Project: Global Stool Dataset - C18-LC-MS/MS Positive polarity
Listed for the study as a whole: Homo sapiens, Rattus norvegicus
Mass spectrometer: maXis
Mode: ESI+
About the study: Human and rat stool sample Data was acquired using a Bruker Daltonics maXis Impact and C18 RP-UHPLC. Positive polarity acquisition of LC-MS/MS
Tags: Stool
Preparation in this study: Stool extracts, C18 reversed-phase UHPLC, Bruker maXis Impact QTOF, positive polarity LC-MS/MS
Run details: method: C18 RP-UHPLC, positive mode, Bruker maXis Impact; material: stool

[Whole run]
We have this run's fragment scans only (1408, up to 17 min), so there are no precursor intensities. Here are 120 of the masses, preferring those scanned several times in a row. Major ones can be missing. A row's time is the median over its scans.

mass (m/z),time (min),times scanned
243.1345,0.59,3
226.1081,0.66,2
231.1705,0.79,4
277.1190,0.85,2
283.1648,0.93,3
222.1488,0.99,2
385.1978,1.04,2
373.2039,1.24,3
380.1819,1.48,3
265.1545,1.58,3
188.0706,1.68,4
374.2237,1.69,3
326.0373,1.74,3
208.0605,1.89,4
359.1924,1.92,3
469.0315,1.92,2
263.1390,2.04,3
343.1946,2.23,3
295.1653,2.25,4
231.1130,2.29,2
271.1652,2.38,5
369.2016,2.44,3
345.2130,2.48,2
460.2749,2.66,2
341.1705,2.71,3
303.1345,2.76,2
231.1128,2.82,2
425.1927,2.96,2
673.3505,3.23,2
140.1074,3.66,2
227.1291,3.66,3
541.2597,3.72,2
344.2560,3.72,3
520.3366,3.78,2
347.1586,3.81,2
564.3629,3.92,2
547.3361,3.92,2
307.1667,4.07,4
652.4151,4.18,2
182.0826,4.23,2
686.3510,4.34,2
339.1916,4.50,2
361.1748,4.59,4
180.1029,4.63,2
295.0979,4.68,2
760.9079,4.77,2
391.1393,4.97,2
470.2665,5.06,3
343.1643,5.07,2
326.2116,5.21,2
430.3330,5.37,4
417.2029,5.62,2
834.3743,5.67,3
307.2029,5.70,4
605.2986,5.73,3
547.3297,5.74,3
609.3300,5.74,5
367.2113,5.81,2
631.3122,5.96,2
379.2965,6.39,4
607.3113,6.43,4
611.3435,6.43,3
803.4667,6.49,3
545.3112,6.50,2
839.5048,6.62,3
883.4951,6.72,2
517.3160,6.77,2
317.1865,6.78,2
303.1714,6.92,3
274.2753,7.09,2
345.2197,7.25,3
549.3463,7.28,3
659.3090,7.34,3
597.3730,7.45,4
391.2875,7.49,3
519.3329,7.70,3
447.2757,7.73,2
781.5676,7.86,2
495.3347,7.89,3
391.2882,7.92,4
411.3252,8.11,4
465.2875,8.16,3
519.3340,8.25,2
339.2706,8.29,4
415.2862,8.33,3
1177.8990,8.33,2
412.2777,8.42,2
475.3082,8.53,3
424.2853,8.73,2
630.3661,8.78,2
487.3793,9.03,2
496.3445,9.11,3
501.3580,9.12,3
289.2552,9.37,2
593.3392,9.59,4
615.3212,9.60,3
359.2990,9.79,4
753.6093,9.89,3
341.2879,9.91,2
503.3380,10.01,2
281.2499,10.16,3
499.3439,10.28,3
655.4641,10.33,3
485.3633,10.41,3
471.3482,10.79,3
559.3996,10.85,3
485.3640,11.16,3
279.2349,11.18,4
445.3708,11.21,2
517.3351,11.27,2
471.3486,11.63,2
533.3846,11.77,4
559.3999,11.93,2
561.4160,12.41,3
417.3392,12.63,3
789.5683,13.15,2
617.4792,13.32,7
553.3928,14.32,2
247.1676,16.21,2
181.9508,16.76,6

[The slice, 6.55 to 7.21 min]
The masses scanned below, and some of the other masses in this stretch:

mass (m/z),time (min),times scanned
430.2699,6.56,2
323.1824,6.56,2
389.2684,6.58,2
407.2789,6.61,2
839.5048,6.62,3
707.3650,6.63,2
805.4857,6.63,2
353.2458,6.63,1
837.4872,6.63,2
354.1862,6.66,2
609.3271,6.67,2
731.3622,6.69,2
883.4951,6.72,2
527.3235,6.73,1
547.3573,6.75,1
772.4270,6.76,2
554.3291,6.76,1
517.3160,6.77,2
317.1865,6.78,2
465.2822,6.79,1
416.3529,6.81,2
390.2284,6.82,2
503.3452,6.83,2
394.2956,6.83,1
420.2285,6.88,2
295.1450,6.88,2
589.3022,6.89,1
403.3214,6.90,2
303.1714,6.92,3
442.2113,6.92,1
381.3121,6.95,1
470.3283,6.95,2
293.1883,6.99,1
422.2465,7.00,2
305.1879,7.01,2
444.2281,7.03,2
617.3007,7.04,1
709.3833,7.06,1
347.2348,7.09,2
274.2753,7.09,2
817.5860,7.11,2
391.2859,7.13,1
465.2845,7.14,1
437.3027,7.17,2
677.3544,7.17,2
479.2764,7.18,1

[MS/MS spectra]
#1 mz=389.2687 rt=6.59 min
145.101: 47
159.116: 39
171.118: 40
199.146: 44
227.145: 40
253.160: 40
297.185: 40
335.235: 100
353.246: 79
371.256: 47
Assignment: Best ion formula, uncertain: C24H37O4+. Confidence 0.80. Likely class: Steroids and steroid derivatives.
Peak formulas, by exact mass:
145.101: C11H13+
171.118: C13H15+
227.145: C16H19O+ loss of C8H18O3
335.235: C24H31O+ loss of 3 H2O
353.246: C24H33O2+ loss of 2 H2O
371.256: C24H35O3+ loss of H2O

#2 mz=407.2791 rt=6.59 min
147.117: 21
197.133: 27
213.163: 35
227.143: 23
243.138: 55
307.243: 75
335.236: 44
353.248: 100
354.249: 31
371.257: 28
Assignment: Tentative: 3-alpha-7-beta-12-keto (C24H38O5, [M+H]+), CC(CCC(=O)O)C1CCC2C3C(O)CC4CC(O)CCC4(C)C3CC(=O)C12C, or a close isomer.
Peak formulas, by exact mass:
147.117: C11H15+
197.133: C15H17+
213.163: C16H21+ loss of C8H18O5
307.243: C23H31+
353.248: C24H33O2+ loss of 3 H2O
371.257: C24H35O3+ loss of 2 H2O

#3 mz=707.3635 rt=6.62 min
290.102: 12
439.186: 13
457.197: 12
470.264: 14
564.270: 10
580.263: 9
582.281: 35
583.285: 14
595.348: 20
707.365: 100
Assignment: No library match. Ranked ion formulas (unconfirmed): C32H55N2O15+ 0.11.

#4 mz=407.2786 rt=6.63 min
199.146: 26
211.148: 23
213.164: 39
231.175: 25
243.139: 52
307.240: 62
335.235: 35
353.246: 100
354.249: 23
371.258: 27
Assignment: [M+H]+ of C24H38O5; best candidate, uncertain: 3-alpha-7-beta-12-keto, CC(CCC(=O)O)C1CCC2C3C(O)CC4CC(O)CCC4(C)C3CC(=O)C12C. Confidence 0.66.
Chance of each structure for C24H38O5 [M+H]+:
0.66 3-alpha-7-beta-12-keto, CC(CCC(=O)O)C1CCC2C3C(O)CC4CC(O)CCC4(C)C3CC(=O)C12C
0.05 CC(CCC(=O)O)C1CC(=O)C2C3CCC4CC(O)CCC4(C)C3CC(O)C12C
0.29 none of these
Peak formulas, by exact mass:
211.148: C16H19+
213.164: C16H21+ loss of C8H18O5
231.175: C16H23O+ loss of C8H16O4
335.235: C24H31O+
353.246: C24H33O2+ loss of 3 H2O
371.258: C24H35O3+ loss of 2 H2O

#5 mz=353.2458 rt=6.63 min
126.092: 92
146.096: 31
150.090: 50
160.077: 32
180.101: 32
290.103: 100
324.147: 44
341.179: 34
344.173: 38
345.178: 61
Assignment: Ion formula C24H33O2+; adduct and structure open. May be an in-source fragment. Some main peaks are unassigned, so the spectrum may be mixed.

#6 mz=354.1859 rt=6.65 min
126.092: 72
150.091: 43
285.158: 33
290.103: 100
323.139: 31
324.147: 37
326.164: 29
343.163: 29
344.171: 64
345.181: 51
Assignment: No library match. Formula: undetermined.

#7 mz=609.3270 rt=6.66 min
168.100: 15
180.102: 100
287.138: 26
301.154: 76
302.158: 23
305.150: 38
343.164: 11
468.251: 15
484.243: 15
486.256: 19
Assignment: Likely formula C33H44N4O7 ([M+H]+, ion C33H45N4O7+). Confidence 0.92.
Peak formulas, by exact mass:
168.100: C4H14N3O4+
484.243: C26H34N3O6+ loss of C7H11NO
486.256: C27H36NO7+ loss of C6H9N3

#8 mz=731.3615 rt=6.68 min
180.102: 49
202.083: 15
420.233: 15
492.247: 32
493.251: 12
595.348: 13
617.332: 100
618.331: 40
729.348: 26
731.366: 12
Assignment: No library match. Formula: undetermined.

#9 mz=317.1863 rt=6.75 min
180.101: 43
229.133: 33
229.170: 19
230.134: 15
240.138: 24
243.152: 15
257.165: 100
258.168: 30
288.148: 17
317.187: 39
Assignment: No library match. Ranked ion formulas (unconfirmed): C18H25N2O3+ 0.16. Precursor loses C2H4O2 to 257.165.

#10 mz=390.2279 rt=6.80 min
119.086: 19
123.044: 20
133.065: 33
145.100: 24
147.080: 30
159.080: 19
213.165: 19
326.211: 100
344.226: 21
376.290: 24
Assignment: Best ion formula, uncertain: C22H32NO5+. Confidence 0.64.
Peak formulas, by exact mass:
119.086: C9H11+
123.044: C7H7O2+
133.065: C9H9O+
147.080: C10H11O+
159.080: C11H11O+
213.165: C16H21+ loss of C6H11NO5
326.211: C21H28NO2+ loss of CH2O2 + H2O
344.226: C21H30NO3+ loss of CH2O2

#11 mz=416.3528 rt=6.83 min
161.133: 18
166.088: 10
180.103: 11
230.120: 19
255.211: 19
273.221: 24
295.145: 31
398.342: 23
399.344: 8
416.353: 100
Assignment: Ion formula C27H46NO2+; adduct and structure open. Confidence 1.00.
Peak formulas, by exact mass:
161.133: C12H17+
166.088: C9H12NO2+
255.211: C19H27+ loss of C8H19NO2
273.221: C19H29O+ loss of C8H17NO
398.342: C27H44NO+ loss of H2O
416.353: C27H46NO2+ precursor

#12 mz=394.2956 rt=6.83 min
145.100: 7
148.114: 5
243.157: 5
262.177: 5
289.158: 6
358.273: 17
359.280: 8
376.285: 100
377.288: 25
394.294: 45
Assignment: Best ion formula, uncertain: C23H40NO4+. Confidence 0.71.
Peak formulas, by exact mass:
145.100: C11H13+
148.114: C10H14N+
358.273: C23H36NO2+ loss of 2 H2O
376.285: C23H38NO3+ loss of H2O
394.294: C23H40NO4+ precursor

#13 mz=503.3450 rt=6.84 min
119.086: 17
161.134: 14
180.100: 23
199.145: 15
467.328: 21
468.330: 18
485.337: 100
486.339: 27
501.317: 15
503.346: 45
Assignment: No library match. Formula: undetermined. Precursor loses H2O to 485.337, 2 H2O to 467.328.

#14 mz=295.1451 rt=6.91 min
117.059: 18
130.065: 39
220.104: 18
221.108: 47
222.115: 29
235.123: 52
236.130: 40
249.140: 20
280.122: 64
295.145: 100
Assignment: Best ion formula, uncertain: C18H19N2O2+. Confidence 0.84.
Peak formulas, by exact mass:
130.065: C9H8N+ loss of C9H11NO2
221.108: C15H13N2+ loss of C3H6O2
235.123: C16H15N2+ loss of C2H4O2
249.140: C17H17N2+ loss of CH2O2
295.145: C18H19N2O2+ precursor

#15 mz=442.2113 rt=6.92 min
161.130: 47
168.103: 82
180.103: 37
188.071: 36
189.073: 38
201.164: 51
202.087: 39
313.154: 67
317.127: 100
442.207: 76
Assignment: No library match. Formula: undetermined.

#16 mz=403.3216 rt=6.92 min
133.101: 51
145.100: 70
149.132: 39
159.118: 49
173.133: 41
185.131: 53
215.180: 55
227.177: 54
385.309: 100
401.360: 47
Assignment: Ion formula C26H43O3+; adduct and structure open. Confidence 0.98.
Peak formulas, by exact mass:
133.101: C10H13+
145.100: C11H13+
149.132: C11H17+
159.118: C12H15+
173.133: C13H17+
215.180: C16H23+ loss of C10H20O3
385.309: C26H41O2+ loss of H2O

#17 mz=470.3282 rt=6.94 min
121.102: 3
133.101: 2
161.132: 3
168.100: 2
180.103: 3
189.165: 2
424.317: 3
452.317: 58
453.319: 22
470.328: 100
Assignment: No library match. Ranked ion formulas (unconfirmed): C24H44N3O6+ 0.23; C27H45NNaO4+ 0.13. Precursor loses H2O to 452.317.

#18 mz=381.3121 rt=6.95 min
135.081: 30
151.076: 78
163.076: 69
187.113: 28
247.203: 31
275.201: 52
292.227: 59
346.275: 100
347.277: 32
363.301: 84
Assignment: Best ion formula, uncertain: C22H41N2O3+. Confidence 0.55.
Peak formulas, by exact mass:
135.081: C9H11O+
151.076: C9H11O2+
163.076: C10H11O2+
187.113: C13H15O+
247.203: C12H27N2O3+ loss of C10H14
292.227: C18H30NO2+ loss of C4H11NO
346.275: C22H36NO2+ loss of H2O + NH3
363.301: C22H39N2O2+ loss of H2O

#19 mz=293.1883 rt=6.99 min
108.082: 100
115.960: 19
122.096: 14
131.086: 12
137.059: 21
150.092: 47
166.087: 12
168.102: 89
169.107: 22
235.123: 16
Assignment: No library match. Ranked ion formulas (unconfirmed): C16H25N2O3+ 0.45. By mass alone: 108.082 C7H10N+.

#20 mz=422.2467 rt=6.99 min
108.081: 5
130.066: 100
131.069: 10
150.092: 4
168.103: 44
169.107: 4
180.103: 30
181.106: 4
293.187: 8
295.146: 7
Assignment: Likely formula C25H31N3O3 ([M+H]+, ion C25H32N3O3+). Confidence 0.90.
Peak formulas, by exact mass:
108.081: C7H10N+
130.066: C9H8N+
150.092: C9H12NO+
168.103: C9H14NO2+
293.187: C16H25N2O3+ loss of C9H7N
295.146: C18H19N2O2+ loss of C7H13NO

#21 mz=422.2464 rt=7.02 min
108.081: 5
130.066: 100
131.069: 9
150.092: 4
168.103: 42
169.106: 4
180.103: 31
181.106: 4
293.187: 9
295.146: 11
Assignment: Likely formula C25H31N3O3 ([M+H]+, ion C25H32N3O3+). Confidence 0.90.
Peak formulas, by exact mass:
108.081: C7H10N+
130.066: C9H8N+
150.092: C9H12NO+
168.103: C9H14NO2+
293.187: C16H25N2O3+ loss of C9H7N
295.146: C18H19N2O2+ loss of C7H13NO

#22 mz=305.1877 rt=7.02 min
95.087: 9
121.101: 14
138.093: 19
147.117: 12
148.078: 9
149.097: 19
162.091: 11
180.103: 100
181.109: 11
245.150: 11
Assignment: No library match. Ranked ion formulas (unconfirmed): C17H25N2O3+ 0.43. By mass alone: 95.087 C7H11+.

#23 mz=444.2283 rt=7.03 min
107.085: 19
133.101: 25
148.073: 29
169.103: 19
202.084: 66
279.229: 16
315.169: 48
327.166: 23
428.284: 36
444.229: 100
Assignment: Comes out with scan 20, and together they fit one molecule, C25H31N3O3, as [M+H]+ there and [M+Na]+ here. The ion is then C25H31N3NaO3+.
Peak formulas, by exact mass:
169.103: C13H13+
202.084: C10H13NNaO2+
327.166: C17H24N2NaO3+ loss of C8H7N
444.229: C25H31N3NaO3+ precursor

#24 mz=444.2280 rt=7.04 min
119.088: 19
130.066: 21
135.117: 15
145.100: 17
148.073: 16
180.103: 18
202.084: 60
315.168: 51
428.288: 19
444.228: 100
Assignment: Elutes with scan 20, and the two masses fit one molecule, C25H31N3O3, as [M+H]+ there and [M+Na]+ here. So this ion is probably C25H31N3NaO3+.
Peak formulas, by exact mass:
119.088: C9H11+
130.066: C9H8N+
202.084: C10H13NNaO2+
315.168: C16H24N2NaO3+ loss of C9H7N
444.228: C25H31N3NaO3+ precursor

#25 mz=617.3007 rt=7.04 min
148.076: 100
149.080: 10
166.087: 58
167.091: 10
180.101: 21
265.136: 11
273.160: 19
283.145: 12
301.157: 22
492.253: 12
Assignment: Likely formula C34H40N4O7 ([M+H]+, ion C34H41N4O7+). Confidence 0.90.
Chance of each structure for C34H40N4O7 [M+H]+:
0.17 CCC1=C(C)C(Cc2[nH]c(C3c4[nH]c(Cc5[nH]c(C=O)c(C)c5CC)c(C)c4C(=O)C3C(=O)O)c(CCC(=O)O)c2C)NC1=O (in silico)
0.83 none of these
Peak formulas, by exact mass:
148.076: C9H10NO+
166.087: C9H12NO2+
265.136: C17H17N2O+

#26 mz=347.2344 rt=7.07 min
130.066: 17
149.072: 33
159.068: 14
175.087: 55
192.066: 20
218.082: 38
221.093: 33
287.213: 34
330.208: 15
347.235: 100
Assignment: Likely formula C20H30N2O3 ([M+H]+, ion C20H31N2O3+). Confidence 0.89.
Peak formulas, by exact mass:
130.066: C9H8N+
149.072: C8H9N2O+ loss of C12H22O2
175.087: C10H11N2O+ loss of C10H20O2
192.066: C10H10NO3+ loss of C10H21N
218.082: C12H12NO3+ loss of C8H19N
221.093: C11H13N2O3+ loss of C9H18
287.213: C18H27N2O+ loss of C2H4O2
330.208: C20H28NO3+ loss of NH3
347.235: C20H31N2O3+ precursor

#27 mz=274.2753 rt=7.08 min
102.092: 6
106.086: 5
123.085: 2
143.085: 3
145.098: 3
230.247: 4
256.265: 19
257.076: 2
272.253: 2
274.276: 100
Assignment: Best ion formula, uncertain: C16H36NO2+.

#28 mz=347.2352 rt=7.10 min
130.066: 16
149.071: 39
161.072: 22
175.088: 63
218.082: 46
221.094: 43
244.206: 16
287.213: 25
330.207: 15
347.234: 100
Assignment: Likely formula C20H30N2O3 ([M+H]+, ion C20H31N2O3+). Confidence 0.89.
Peak formulas, by exact mass:
130.066: C9H8N+
149.071: C8H9N2O+ loss of C12H22O2
161.072: C9H9N2O+ loss of C11H22O2
175.088: C10H11N2O+ loss of C10H20O2
218.082: C12H12NO3+ loss of C8H19N
221.094: C11H13N2O3+ loss of C9H18
244.206: C17H26N+ loss of C3H5NO3
287.213: C18H27N2O+ loss of C2H4O2
330.207: C20H28NO3+ loss of NH3
347.234: C20H31N2O3+ precursor

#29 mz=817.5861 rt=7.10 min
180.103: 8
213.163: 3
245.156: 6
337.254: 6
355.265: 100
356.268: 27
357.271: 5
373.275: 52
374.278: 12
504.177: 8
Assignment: Ion formula C48H81O10+; adduct and structure open. Confidence 1.00.
Peak formulas, by exact mass:
245.156: C16H21O2+
337.254: C24H33O+
355.265: C24H35O2+
373.275: C24H37O3+

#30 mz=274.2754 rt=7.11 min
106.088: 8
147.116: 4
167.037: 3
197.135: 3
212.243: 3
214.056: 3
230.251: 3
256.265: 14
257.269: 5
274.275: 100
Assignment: Best ion formula, uncertain: C16H36NO2+.

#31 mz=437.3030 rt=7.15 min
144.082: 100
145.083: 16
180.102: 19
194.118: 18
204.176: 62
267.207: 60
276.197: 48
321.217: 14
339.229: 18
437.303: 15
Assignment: Likely formula C24H40N2O5 ([M+H]+, ion C24H41N2O5+). Confidence 0.78.
Peak formulas, by exact mass:
144.082: C10H10N+
194.118: C11H16NO2+
204.176: C14H22N+
267.207: C15H27N2O2+ loss of C9H14O3
276.197: C17H26NO2+ loss of C7H15NO3
321.217: C18H29N2O3+ loss of C6H12O2
339.229: C18H31N2O4+ loss of C6H10O
437.303: C24H41N2O5+ precursor

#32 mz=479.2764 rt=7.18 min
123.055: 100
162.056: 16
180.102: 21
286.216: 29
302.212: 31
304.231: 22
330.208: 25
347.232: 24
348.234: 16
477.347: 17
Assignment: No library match. Formula: undetermined. Precursor loses C5H8O4 to 347.232.

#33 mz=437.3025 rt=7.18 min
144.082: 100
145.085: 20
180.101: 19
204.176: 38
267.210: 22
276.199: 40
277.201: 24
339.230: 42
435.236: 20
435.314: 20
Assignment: Likely formula C24H40N2O5 ([M+H]+, ion C24H41N2O5+). This scan alone may not settle the call. Confidence 0.77.
Peak formulas, by exact mass:
144.082: C10H10N+
204.176: C14H22N+
267.210: C15H27N2O2+ loss of C9H14O3
276.199: C17H26NO2+ loss of C7H15NO3
277.201: C14H29O5+ loss of C10H12N2

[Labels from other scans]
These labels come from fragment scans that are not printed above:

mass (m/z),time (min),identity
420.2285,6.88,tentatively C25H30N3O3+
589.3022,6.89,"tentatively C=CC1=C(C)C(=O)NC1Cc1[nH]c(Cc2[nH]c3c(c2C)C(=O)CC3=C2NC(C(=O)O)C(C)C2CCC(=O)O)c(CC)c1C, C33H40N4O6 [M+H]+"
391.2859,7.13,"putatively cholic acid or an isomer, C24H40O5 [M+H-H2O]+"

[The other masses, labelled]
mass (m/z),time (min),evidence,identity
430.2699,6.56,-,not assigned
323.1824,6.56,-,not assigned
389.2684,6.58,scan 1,tentatively C24H37O4+
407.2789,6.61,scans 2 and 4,"tentatively 3-alpha-7-beta-12-keto or an isomer, C24H38O5 [M+H]+"
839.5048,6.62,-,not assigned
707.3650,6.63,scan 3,not assigned
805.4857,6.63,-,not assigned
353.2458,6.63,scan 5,probably C24H33O2+ (the spectrum may be mixed)
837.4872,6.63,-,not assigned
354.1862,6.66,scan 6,not assigned
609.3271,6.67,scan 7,probably C33H44N4O7 [M+H]+
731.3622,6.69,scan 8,not assigned
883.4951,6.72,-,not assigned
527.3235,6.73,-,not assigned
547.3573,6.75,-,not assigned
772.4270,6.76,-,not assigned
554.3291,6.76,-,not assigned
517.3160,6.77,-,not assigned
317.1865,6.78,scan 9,not assigned
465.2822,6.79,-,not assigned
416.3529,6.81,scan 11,C27H46NO2+
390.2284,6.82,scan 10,tentatively C22H32NO5+
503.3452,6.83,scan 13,not assigned
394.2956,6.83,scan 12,tentatively C23H40NO4+
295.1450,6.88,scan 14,tentatively C18H19N2O2+
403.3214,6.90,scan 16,C26H43O3+
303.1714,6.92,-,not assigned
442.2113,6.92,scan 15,not assigned
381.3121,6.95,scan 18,tentatively C22H41N2O3+
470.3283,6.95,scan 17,not assigned
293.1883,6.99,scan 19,not assigned
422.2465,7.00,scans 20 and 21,probably C25H31N3O3 [M+H]+
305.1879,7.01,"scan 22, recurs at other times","not assigned (perhaps background, or a peak's tail)"
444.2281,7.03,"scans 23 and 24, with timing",probably [M+Na]+ of the molecule that gives 422.2465 (C25H31N3O3)
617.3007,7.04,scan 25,probably C34H40N4O7 [M+H]+
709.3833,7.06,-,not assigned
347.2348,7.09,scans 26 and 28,probably C20H30N2O3 [M+H]+
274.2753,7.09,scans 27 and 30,tentatively C16H36NO2+
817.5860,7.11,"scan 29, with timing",probably [2M+H]+ of the molecule that gives 391.2859 (putatively cholic acid or an isomer)
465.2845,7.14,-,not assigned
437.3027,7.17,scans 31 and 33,probably C24H40N2O5 [M+H]+
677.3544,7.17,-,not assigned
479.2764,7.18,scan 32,not assigned

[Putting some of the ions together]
- At 7.00 min, 2 masses probably come from one molecule, C25H31N3O3: 422.2465 [M+H]+ and 444.2281 [M+Na]+.
- At 7.13 min, 2 masses probably come from one molecule, putatively cholic acid or an isomer (C24H40O5): 391.2859 [M+H-H2O]+ and 817.5860 [2M+H]+.